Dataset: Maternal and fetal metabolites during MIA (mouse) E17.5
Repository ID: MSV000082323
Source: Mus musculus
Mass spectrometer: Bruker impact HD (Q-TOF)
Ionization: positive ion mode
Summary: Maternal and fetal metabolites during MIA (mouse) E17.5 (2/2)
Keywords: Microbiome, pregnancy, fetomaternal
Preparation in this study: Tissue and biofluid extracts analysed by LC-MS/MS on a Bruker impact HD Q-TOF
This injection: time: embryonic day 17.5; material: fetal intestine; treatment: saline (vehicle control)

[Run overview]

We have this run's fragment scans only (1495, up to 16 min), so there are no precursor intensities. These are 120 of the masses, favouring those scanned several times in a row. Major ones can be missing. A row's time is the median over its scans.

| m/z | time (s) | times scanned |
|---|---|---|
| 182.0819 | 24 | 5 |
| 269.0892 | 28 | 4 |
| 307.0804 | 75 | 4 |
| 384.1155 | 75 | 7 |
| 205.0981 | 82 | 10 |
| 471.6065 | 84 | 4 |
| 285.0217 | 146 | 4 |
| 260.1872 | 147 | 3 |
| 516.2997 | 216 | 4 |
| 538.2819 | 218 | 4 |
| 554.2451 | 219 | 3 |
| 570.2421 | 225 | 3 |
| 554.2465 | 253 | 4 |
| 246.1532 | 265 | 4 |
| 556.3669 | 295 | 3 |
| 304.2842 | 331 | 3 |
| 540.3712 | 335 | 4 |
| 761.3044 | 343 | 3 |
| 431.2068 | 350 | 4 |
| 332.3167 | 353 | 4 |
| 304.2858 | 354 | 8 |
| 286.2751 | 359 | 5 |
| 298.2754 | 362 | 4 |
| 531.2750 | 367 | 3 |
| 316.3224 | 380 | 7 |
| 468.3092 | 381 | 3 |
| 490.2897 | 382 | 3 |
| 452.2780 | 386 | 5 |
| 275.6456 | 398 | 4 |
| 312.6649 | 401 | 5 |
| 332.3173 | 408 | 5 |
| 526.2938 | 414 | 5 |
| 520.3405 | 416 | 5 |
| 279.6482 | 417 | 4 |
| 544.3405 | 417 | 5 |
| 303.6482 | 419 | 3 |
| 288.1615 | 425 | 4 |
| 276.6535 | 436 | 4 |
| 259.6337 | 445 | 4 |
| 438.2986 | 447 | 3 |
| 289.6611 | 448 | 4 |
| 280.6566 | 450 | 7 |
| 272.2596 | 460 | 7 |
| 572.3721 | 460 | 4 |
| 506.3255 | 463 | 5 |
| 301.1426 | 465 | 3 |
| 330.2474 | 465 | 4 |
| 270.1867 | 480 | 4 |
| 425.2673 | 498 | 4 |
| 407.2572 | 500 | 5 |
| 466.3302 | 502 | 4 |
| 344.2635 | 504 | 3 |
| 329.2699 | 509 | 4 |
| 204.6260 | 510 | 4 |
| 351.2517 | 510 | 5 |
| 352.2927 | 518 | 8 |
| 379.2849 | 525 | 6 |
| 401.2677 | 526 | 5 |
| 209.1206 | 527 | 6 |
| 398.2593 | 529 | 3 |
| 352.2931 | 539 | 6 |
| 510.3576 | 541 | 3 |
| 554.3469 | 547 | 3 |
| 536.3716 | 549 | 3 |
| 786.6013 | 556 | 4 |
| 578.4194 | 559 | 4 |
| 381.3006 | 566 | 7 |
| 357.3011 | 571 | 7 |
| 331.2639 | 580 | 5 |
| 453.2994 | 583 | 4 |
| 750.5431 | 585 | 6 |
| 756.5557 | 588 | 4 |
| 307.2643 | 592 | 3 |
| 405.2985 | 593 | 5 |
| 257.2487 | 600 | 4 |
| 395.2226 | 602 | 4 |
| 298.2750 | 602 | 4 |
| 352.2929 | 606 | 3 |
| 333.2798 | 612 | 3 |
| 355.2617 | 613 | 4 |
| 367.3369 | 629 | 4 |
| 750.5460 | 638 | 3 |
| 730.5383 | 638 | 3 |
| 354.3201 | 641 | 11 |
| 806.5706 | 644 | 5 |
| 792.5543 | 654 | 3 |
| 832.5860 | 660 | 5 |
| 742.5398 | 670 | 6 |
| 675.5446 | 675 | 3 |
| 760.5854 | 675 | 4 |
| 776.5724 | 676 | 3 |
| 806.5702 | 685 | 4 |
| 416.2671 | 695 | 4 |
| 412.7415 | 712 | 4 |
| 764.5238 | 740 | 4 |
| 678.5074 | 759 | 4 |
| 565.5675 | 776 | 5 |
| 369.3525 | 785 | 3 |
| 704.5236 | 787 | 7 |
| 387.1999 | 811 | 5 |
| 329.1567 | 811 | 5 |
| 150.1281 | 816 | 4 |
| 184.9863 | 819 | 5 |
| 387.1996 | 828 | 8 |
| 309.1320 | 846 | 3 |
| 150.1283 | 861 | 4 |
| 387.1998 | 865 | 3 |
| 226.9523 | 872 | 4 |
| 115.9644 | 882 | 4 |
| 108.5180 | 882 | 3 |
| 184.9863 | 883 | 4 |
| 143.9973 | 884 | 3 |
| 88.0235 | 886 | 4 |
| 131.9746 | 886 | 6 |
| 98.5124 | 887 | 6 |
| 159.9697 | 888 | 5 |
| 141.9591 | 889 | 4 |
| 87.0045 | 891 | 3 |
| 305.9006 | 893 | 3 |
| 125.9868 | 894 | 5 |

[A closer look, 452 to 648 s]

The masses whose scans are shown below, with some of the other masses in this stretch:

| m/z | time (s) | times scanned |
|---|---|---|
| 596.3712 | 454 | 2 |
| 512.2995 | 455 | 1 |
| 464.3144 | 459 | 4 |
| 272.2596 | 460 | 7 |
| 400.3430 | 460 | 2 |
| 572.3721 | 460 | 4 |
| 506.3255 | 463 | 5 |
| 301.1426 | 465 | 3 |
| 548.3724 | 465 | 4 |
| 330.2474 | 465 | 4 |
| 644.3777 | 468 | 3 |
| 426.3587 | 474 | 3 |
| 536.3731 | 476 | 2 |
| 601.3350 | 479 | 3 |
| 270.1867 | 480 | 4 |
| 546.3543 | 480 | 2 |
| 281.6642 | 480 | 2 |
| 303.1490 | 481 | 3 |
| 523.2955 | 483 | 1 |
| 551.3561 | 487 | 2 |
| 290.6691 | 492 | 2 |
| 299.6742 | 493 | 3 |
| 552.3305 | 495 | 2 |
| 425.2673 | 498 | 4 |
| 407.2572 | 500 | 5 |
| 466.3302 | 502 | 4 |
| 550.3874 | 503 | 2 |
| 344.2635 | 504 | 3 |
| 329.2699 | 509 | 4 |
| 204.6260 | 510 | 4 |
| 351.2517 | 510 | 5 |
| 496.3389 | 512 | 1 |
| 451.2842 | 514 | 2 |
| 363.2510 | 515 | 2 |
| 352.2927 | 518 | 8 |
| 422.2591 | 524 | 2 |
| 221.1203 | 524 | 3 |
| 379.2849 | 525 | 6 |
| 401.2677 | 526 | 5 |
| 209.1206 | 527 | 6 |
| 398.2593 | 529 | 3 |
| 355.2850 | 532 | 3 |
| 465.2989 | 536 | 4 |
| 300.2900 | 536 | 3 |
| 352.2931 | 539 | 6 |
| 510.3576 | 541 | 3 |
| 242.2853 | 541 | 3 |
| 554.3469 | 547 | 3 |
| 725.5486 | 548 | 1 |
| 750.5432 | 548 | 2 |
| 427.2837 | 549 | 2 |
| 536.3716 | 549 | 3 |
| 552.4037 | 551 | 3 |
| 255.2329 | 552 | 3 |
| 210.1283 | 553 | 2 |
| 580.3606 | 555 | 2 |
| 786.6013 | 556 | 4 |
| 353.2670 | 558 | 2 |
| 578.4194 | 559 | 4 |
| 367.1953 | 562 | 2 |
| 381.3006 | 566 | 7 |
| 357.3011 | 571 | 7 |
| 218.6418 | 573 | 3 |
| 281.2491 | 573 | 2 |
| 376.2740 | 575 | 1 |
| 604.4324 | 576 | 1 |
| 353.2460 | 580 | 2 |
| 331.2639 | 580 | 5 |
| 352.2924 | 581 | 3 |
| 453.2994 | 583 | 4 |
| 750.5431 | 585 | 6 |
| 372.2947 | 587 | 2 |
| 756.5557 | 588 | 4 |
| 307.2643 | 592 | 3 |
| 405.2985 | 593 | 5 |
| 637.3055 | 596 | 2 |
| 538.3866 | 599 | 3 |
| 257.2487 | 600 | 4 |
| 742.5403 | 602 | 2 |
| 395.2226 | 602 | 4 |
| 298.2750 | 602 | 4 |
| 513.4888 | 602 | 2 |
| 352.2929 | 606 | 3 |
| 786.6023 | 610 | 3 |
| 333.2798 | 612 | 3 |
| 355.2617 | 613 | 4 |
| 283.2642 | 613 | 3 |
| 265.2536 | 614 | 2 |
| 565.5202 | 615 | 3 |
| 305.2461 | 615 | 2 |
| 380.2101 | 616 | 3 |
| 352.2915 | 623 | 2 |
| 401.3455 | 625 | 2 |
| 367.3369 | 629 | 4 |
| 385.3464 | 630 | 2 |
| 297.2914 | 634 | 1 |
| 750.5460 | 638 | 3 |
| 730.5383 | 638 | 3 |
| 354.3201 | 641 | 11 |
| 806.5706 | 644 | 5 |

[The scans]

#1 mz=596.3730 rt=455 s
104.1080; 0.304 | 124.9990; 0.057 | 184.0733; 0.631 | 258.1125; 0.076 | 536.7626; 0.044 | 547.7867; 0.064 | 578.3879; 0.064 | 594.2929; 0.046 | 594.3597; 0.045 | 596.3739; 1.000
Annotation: Lipid: LPC 24:6 (C32H54NO7P, [M+H]+). The chain is known only by its carbons and double bonds.
Peak assignments:
  596.3739 C32H55NO7P+ (precursor)
  184.0733 C5H15NO4P+
  104.1080 C5H14NO+

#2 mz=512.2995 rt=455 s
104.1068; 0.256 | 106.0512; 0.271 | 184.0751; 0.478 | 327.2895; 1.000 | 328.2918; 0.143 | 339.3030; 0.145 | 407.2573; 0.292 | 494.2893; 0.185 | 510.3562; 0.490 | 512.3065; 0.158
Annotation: Probably LPS 17:0, C23H46NO9P, as [M+H]+.
Peak assignments:
  512.3065 C23H47NO9P+ (precursor)
  494.2893 C23H45NO8P+ loss of H2O
  407.2573 C20H40O6P+ loss of C3H7NO3
  327.2895 C20H39O3+ loss of C3H8NO6P
  184.0751 C5H15NO4P+
  106.0512 C3H8NO3+
  104.1068 C5H14NO+

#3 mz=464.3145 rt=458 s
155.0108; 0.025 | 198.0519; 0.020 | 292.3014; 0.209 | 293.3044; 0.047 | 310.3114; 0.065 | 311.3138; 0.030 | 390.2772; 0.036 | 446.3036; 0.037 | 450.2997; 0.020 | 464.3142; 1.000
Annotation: Level 3: C23H46NO6P | [M+H]+ | LPE O-18:2 or isomer.
Peak assignments:
  464.3142 C23H47NO6P+ (precursor)
  446.3036 C23H45NO5P+ loss of H2O
  390.2772 C20H41NO4P+ loss of C3H6O2
  310.3114 C20H40NO+ loss of C3H7O5P
  292.3014 C20H38N+ loss of C3H9O6P
  155.0108 C3H8O5P+

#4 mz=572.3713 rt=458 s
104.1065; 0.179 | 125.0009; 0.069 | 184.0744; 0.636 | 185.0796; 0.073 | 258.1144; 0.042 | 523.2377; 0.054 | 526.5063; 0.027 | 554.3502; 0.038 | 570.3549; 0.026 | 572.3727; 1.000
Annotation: LPC 22:4, C30H54NO7P, [M+H]+; lysophosphatidylcholine by its class-specific fragments.
Peak assignments:
  572.3727 C30H55NO7P+ (precursor)
  258.1144 C15H16NO3+
  184.0744 C5H15NO4P+
  125.0009 C2H6O4P+

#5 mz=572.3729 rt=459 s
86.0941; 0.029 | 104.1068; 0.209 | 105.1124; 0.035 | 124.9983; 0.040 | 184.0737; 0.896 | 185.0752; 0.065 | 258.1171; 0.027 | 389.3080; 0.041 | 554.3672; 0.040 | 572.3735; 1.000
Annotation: Lipid: LPC 22:4 (C30H54NO7P, [M+H]+).
Peak assignments:
  572.3735 C30H55NO7P+ (precursor)
  389.3080 C25H41O3+ loss of C5H14NO4P
  184.0737 C5H15NO4P+
  104.1068 C5H14NO+

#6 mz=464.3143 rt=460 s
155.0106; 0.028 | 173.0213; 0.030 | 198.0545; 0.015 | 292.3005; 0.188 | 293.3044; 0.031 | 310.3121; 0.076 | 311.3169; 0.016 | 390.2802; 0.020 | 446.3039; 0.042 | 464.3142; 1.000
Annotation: Lipid LPE O-18:2 (C23H46NO6P, [M+H]+), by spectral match.
Peak assignments:
  464.3142 C23H47NO6P+ (precursor)
  446.3039 C23H45NO5P+ loss of H2O
  390.2802 C20H41NO4P+ loss of C3H6O2
  310.3121 C20H40NO+ loss of C3H7O5P
  292.3005 C20H38N+ loss of C3H9O6P
  198.0545 C5H13NO5P+
  173.0213 C3H10O6P+
  155.0106 C3H8O5P+

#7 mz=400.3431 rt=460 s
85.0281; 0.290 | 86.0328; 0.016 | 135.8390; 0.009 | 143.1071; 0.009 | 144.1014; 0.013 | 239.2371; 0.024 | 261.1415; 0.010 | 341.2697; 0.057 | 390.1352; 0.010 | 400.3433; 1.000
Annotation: Lipid: CAR 16:0 (C23H45NO4, [M+H]+).
Peak assignments:
  400.3433 C23H46NO4+ (precursor)
  341.2697 C20H37O4+ loss of C3H9N
  239.2371 C16H31O+ loss of C7H15NO3
  85.0281 C4H5O2+

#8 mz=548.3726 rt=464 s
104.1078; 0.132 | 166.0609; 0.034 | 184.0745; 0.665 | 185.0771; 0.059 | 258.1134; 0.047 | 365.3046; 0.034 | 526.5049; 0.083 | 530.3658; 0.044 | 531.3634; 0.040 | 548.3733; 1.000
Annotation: Lipid: LPC 20:2 (C28H54NO7P, [M+H]+).
Peak assignments:
  548.3733 C28H55NO7P+ (precursor)
  530.3658 C28H53NO6P+ loss of H2O
  258.1134 C15H16NO3+
  184.0745 C5H15NO4P+
  104.1078 C5H14NO+

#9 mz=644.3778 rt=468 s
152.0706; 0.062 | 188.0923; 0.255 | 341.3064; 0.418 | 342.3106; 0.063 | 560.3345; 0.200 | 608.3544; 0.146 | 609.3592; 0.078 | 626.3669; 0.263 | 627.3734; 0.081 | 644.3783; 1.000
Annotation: Ion C29H59NO12P+, likely [M+H]+ of C29H58NO12P; structure open. Likely class: Glycerophospholipids.
Possible structures for C29H58NO12P [M+H]+ (probability):
  CCCCCCCCCCCCCCCCCC(=O)OCC(O)COP(=O)(O)OCCNCC1(O)OCC(O)C(O)C1O: 0.18
  CCCCCCCCCCCCCCCCCC(=O)OC(CO)COP(=O)(O)OCCNCC1(O)OCC(O)C(O)C1O: 0.17
  not listed: 0.65
Peak assignments:
  644.3783 C29H59NO12P+ (precursor)
  626.3669 C29H57NO11P+ loss of H2O
  341.3064 C21H41O3+
  188.0923 C8H14NO4+
  152.0706 C8H10NO2+

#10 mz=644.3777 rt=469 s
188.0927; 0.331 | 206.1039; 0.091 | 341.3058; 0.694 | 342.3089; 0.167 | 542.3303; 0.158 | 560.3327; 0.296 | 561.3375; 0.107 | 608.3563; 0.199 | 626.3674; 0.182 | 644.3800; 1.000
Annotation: Ion C29H59NO12P+, likely [M+H]+ of C29H58NO12P; structure open. Likely class: Glycerophospholipids.
Possible structures for C29H58NO12P [M+H]+ (probability):
  CCCCCCCCCCCCCCCCCC(=O)OCC(O)COP(=O)(O)OCCNCC1(O)OCC(O)C(O)C1O: 0.18
  CCCCCCCCCCCCCCCCCC(=O)OC(CO)COP(=O)(O)OCCNCC1(O)OCC(O)C(O)C1O: 0.17
  not listed: 0.65
Peak assignments:
  644.3800 C29H59NO12P+ (precursor)
  626.3674 C29H57NO11P+ loss of H2O
  608.3563 C29H55NO10P+ loss of 2 H2O
  341.3058 C21H41O3+
  206.1039 C8H16NO5+
  188.0927 C8H14NO4+

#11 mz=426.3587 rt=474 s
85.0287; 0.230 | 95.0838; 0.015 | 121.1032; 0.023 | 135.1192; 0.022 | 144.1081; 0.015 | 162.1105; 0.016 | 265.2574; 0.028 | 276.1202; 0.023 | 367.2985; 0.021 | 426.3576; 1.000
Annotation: Ion formula C25H48NO4+; adduct and structure open. Likely class: Fatty Acyls.
Peak assignments:
  426.3576 C25H48NO4+ (precursor)
  85.0287 C4H5O2+

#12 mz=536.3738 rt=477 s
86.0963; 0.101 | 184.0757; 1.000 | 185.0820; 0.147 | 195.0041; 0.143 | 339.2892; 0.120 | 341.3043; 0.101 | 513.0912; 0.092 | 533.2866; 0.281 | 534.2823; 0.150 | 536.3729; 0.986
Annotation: Level 3: LPC 19:1 | C27H54NO7P | [M+H]+.
Peak assignments:
  536.3729 C27H55NO7P+ (precursor)
  184.0757 C12H10NO+
  86.0963 C5H12N+

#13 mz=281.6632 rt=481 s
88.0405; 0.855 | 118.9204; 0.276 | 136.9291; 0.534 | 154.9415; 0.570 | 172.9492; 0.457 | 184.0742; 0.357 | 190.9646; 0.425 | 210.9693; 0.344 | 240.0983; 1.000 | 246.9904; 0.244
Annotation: Unknown.

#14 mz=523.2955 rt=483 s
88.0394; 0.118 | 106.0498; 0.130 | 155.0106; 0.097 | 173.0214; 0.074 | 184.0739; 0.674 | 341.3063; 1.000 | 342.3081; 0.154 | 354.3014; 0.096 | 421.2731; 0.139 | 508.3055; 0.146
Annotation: Low-mass fragments fit 106.0498 C3H8NO3+, 88.0394 C3H6NO2+.

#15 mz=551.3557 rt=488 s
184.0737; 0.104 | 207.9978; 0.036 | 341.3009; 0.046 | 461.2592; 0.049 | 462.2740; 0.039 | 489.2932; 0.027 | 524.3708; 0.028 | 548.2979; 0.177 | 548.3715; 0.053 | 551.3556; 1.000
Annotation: No annotation.

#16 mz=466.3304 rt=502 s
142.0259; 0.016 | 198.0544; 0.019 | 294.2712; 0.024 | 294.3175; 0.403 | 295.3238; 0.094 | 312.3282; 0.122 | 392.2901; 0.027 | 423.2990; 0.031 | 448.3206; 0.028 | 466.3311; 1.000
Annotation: Ion C23H49NO6P+, likely [M+H]+ of C23H48NO6P; structure open. Likely class: Glycerophospholipids.
Possible structures for C23H48NO6P [M+H]+ (probability):
  CCCCCCCCC=CCCCCCCCCNCCOP(=O)(O)OCC(O)CO (in silico): 0.09
  not listed: 0.91
Peak assignments:
  466.3311 C23H49NO6P+ (precursor)
  448.3206 C23H47NO5P+ loss of H2O
  312.3282 C20H42NO+ loss of C3H7O5P
  294.3175 C20H40N+ loss of C3H9O6P
  198.0544 C5H13NO5P+

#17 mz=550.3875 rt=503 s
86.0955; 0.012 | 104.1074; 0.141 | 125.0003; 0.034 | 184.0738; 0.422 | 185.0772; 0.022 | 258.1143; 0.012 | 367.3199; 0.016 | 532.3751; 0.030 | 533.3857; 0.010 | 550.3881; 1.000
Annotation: LPC 20:1, C28H56NO7P, [M+H]+; lysophosphatidylcholine by its class-specific fragments.
Peak assignments:
  550.3881 C28H57NO7P+ (precursor)
  184.0738 C5H15NO4P+
  125.0003 C2H6O4P+
  104.1074 C5H14NO+

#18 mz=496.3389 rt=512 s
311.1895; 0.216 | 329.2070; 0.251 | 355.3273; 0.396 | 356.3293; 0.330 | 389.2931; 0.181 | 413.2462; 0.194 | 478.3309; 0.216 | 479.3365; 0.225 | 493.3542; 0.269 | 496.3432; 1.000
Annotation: Ion formula probably C24H51NO7P+. A better scan would help confirm this.

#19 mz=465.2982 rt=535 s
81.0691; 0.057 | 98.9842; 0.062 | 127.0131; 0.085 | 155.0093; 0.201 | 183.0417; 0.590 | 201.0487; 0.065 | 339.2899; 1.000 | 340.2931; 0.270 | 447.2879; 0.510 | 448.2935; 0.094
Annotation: Losses from the precursor: H2O to 447.2879. Ranked ion formulas (unconfirmed): C25H41N2O6+, score 0.19.

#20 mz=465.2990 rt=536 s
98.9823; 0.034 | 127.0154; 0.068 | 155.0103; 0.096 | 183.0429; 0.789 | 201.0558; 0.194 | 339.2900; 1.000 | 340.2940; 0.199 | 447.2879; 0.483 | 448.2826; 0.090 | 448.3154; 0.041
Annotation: Ion C23H46O7P+, likely [M+H]+ of C23H45O7P; structure open. Likely class: Glycerophospholipids.
Possible structures for C23H45O7P [M+H]+ (probability):
  CCCCCCCCC=CCCCCCCCC(=O)OCC(O)COP(=O)(O)OCC: 0.50
  CCCCCCCCC=CCCCCCCCC(=O)OCC(O)COP(=O)(OC)OC: 0.18
  not listed: 0.32
Peak assignments:
  447.2879 C23H44O6P+ loss of H2O
  339.2900 C21H39O3+ loss of C2H7O4P
  183.0429 C5H12O5P+
  155.0103 C3H8O5P+
  127.0154 C2H8O4P+

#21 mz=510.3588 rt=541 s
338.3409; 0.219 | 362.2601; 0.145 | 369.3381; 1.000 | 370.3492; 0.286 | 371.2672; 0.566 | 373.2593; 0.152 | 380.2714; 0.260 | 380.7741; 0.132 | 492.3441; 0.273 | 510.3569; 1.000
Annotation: [M+H]+ of LPE 20:0, C25H52NO7P (rule-based lipid annotation).
Peak assignments:
  510.3569 C25H53NO7P+ (precursor)
  369.3381 C23H45O3+ loss of C2H8NO4P

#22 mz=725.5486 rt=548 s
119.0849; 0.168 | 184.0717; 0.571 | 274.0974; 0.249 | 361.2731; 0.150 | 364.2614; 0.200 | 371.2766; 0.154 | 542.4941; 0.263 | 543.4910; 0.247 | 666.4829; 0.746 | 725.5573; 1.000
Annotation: No confident match or formula.

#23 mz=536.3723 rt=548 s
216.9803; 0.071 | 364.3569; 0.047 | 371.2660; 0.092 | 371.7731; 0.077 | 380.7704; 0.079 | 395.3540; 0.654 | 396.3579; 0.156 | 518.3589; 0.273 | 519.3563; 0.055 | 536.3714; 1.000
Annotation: Fragments are those of a lysophosphatidylethanolamine. Mass fits LPE 22:1, C27H54NO7P, as [M+H]+.
Peak assignments:
  536.3714 C27H55NO7P+ (precursor)
  395.3540 C25H47O3+ loss of C2H8NO4P

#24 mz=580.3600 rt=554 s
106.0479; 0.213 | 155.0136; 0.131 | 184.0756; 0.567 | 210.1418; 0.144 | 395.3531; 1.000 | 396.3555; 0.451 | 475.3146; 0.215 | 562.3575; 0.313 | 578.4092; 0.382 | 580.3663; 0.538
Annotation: Probably LPS 22:1, C28H54NO9P, as [M+H]+.
Peak assignments:
  580.3663 C28H55NO9P+ (precursor)
  395.3531 C25H47O3+ loss of C3H8NO6P

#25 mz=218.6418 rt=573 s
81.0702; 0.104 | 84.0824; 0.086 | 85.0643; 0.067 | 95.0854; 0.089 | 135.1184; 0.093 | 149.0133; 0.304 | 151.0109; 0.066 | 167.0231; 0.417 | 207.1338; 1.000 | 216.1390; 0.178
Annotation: No confident match or formula.

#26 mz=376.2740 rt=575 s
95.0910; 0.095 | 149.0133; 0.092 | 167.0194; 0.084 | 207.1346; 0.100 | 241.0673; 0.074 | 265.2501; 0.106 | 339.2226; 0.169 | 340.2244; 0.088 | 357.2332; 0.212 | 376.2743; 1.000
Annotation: No confident match or formula.

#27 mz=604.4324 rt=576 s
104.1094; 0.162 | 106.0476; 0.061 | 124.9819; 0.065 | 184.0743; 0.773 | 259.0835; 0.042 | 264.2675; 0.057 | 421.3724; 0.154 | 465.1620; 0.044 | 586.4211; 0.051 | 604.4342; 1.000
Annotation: Probably PC O-24:2, C32H62NO7P, as [M+H]+.
Peak assignments:
  604.4342 C32H63NO7P+ (precursor)
  421.3724 C30H47N+•
  184.0743 C5H15NO4P+

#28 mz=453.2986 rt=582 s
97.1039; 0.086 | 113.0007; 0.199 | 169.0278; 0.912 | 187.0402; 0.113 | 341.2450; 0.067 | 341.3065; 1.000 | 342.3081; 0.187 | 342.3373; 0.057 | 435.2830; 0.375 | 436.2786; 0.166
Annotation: Tentatively the lipid LPA 19:0 (C22H45O7P, [M+H]+). Another ion of the same compound would help confirm this.
Peak assignments:
  341.3065 C21H41O3+ loss of CH5O4P
  169.0278 C4H10O5P+
  113.0007 CH6O4P+

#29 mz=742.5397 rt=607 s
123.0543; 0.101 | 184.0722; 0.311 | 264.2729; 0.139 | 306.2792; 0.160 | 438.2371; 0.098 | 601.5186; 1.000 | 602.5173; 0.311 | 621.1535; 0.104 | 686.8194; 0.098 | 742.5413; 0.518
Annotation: Ion formula C41H77NO8P+; adduct and structure open.

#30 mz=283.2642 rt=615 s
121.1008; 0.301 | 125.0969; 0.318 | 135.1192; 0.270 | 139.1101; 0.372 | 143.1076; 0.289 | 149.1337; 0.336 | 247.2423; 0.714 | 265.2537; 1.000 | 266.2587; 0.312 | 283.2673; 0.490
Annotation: Ion formula C18H35O2+; adduct and structure open. A better scan would help confirm this.
Peak assignments:
  283.2673 C18H35O2+ (precursor)
  265.2537 C18H33O+ loss of H2O
  247.2423 C18H31+ loss of 2 H2O
  149.1337 C11H17+
  143.1076 C8H15O2+ loss of C10H20
  125.0969 C8H13O+ loss of C10H22O
  121.1008 C9H13+

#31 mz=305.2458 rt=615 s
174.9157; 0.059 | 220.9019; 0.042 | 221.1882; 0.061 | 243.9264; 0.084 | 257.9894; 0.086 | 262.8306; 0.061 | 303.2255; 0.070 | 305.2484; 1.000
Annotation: Ion formula C18H34NaO2+; adduct and structure open. Another ion of the same compound would help confirm this.

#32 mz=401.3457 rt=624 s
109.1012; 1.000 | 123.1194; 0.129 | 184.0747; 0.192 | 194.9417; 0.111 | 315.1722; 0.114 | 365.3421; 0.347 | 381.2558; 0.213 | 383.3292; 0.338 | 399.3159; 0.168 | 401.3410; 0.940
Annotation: Low-mass fragments fit 109.1012 C8H13+.

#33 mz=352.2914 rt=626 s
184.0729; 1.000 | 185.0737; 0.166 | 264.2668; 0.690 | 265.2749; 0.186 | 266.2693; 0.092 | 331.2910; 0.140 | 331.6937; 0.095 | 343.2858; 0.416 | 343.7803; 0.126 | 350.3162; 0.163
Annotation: Unknown.

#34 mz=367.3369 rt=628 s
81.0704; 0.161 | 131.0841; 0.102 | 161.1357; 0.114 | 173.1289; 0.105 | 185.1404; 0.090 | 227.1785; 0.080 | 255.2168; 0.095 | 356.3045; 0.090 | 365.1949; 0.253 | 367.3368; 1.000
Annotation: Ion formula probably C27H43+. A better scan would help confirm this.

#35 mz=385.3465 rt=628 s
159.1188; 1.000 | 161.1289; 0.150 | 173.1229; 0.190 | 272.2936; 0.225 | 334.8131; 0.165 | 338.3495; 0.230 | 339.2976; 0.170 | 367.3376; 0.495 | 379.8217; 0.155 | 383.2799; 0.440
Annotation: Losses from the precursor: H2O to 367.3376.

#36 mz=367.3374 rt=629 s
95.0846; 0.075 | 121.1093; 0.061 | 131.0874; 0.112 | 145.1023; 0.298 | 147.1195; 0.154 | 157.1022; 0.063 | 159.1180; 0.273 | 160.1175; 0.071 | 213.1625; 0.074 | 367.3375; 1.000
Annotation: Ion formula probably C27H43+.

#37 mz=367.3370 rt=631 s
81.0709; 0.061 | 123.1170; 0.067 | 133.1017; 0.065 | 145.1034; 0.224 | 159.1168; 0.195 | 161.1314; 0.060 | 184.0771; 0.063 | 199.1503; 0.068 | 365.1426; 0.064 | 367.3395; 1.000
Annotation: Ion formula probably C27H43+.

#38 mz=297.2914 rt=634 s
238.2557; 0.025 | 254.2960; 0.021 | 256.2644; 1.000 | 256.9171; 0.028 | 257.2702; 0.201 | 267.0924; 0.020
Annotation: Ranked ion formulas (unconfirmed): C18H37N2O+, score 0.19.

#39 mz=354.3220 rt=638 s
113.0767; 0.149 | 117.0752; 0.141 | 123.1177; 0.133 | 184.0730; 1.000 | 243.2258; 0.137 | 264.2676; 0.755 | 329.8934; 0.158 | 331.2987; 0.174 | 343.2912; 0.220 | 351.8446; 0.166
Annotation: Low-mass fragments fit 123.1177 C9H15+.

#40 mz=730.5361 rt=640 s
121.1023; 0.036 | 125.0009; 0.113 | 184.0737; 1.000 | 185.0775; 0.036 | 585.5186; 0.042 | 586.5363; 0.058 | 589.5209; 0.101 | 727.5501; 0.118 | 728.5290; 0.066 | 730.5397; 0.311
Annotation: Ion formula probably C40H77NO8P+. Likely class: Glycerophospholipids.
Peak assignments:
  730.5397 C40H77NO8P+ (precursor)
  589.5209 C38H69O4+ loss of C2H8NO4P
  586.5363 C35H73NO3P+ loss of C5H4O5
  184.0737 C5H15NO4P+
  125.0009 C2H6O4P+

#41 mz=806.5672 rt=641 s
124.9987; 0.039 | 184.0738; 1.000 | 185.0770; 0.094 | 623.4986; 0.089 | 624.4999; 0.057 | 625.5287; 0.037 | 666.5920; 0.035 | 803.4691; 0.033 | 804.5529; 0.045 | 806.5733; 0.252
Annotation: Probably PC 38:6, C46H80NO8P, as [M+H]+.
Peak assignments:
  806.5733 C46H81NO8P+ (precursor)
  184.0738 C5H15NO4P+

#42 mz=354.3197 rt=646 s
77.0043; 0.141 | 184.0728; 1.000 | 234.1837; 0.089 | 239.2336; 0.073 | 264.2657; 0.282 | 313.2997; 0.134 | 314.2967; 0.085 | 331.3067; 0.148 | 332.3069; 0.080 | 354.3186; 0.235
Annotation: Unknown.

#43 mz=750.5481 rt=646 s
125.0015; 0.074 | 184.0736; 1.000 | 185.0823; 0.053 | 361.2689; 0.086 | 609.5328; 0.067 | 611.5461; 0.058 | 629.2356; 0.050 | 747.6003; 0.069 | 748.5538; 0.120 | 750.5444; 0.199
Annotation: Ion formula probably C40H81NO7PS+. Likely class: Glycerophospholipids.
Peak assignments:
  750.5444 C40H81NO7PS+ (precursor)
  611.5461 C38H75O3S+ loss of C2H6NO4P
  609.5328 C38H73O3S+ loss of C2H8NO4P
  185.0823 C9H13O4+
  184.0736 C5H15NO4P+

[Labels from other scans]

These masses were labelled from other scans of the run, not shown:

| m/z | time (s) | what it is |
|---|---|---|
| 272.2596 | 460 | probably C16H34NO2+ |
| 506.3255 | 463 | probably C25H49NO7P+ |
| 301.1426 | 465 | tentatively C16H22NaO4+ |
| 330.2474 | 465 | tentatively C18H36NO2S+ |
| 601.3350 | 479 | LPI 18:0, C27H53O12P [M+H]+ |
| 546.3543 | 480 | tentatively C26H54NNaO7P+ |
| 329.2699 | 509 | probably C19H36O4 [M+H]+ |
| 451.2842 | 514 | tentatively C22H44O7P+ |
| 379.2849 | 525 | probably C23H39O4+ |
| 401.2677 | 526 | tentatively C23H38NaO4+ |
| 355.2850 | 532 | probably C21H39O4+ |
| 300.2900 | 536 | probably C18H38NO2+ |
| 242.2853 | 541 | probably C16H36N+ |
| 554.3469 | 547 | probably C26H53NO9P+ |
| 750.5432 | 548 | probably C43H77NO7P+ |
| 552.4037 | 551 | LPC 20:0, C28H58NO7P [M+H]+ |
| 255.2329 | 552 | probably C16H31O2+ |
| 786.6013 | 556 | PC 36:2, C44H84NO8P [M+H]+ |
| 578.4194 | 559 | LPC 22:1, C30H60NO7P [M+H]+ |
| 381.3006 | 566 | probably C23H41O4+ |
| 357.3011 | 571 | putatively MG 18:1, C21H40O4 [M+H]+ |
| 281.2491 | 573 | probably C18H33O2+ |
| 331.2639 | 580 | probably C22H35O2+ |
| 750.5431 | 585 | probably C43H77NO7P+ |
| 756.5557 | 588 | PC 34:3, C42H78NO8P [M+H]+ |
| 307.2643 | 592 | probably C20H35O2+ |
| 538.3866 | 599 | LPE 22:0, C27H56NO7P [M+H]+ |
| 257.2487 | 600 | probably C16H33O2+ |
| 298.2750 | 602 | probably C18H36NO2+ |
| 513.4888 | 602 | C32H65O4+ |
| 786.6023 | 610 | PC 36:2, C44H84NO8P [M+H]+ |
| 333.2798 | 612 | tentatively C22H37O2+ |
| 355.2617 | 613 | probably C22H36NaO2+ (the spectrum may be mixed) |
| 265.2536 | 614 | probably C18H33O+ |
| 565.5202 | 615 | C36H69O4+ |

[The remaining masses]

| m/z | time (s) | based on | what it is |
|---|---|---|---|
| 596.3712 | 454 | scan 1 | LPC 24:6, C32H54NO7P [M+H]+ |
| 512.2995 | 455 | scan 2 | likely LPS 17:0, C23H46NO9P [M+H]+ |
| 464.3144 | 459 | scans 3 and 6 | putatively LPE O-18:2, C23H46NO6P [M+H]+ |
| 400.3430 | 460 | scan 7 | CAR 16:0, C23H45NO4 [M+H]+ |
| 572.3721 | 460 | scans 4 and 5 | LPC 22:4, C30H54NO7P [M+H]+ |
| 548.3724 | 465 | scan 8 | LPC 20:2, C28H54NO7P [M+H]+ |
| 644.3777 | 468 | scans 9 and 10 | probably C29H58NO12P [M+H]+ |
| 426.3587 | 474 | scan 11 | C25H48NO4+ |
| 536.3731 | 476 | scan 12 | LPC 19:1, C27H54NO7P [M+H]+ |
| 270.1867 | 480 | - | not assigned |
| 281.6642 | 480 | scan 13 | not assigned |
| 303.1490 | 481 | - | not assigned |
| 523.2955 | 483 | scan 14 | not assigned |
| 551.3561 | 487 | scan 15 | not assigned |
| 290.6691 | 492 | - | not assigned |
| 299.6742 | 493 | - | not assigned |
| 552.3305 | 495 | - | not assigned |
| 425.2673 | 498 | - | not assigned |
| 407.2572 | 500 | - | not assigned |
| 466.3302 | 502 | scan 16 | probably C23H48NO6P [M+H]+ |
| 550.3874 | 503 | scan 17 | LPC 20:1, C28H56NO7P [M+H]+ |
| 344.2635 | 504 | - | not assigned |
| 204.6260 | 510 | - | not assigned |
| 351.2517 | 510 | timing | probably [M+Na]+ of the molecule that gives 329.2699 (C19H36O4) |
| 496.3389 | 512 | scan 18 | tentatively C24H51NO7P+ |
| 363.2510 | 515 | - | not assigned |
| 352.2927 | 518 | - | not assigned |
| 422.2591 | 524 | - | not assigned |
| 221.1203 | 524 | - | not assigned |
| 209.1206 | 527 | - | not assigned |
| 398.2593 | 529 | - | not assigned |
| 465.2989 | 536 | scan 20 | probably C23H45O7P [M+H]+ |
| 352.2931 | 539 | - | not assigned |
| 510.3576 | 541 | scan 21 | LPE 20:0, C25H52NO7P [M+H]+ |
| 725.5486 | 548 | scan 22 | not assigned |
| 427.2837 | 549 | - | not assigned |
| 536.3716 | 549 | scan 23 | LPE 22:1, C27H54NO7P [M+H]+ |
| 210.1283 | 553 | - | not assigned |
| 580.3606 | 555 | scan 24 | likely LPS 22:1, C28H54NO9P [M+H]+ |
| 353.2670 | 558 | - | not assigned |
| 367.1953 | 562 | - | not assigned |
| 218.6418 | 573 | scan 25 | not assigned |
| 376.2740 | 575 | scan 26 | not assigned |
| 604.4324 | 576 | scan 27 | likely PC O-24:2, C32H62NO7P [M+H]+ |
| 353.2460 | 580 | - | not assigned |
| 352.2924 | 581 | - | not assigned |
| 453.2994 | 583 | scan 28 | tentatively LPA 19:0, C22H45O7P [M+H]+ |
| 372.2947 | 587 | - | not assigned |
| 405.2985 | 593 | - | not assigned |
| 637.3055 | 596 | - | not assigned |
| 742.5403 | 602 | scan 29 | probably C41H77NO8P+ |
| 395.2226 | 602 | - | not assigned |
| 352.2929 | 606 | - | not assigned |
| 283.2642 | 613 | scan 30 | probably C18H35O2+ |
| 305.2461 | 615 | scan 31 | probably C18H34NaO2+ |
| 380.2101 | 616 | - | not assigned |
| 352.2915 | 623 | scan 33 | not assigned |
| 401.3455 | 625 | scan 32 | not assigned |
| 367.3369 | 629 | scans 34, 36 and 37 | tentatively C27H43+ |
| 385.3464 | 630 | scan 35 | not assigned |
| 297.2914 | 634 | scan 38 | not assigned |
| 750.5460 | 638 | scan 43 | tentatively C40H81NO7PS+ |
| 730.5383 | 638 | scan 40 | tentatively C40H77NO8P+ |
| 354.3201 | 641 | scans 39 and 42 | not assigned |
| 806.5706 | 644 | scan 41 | likely PC 38:6, C46H80NO8P [M+H]+ |

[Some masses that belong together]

- At 509 s, 2 masses probably come from one molecule, C19H36O4: 329.2699 [M+H]+ and 351.2517 [M+Na]+.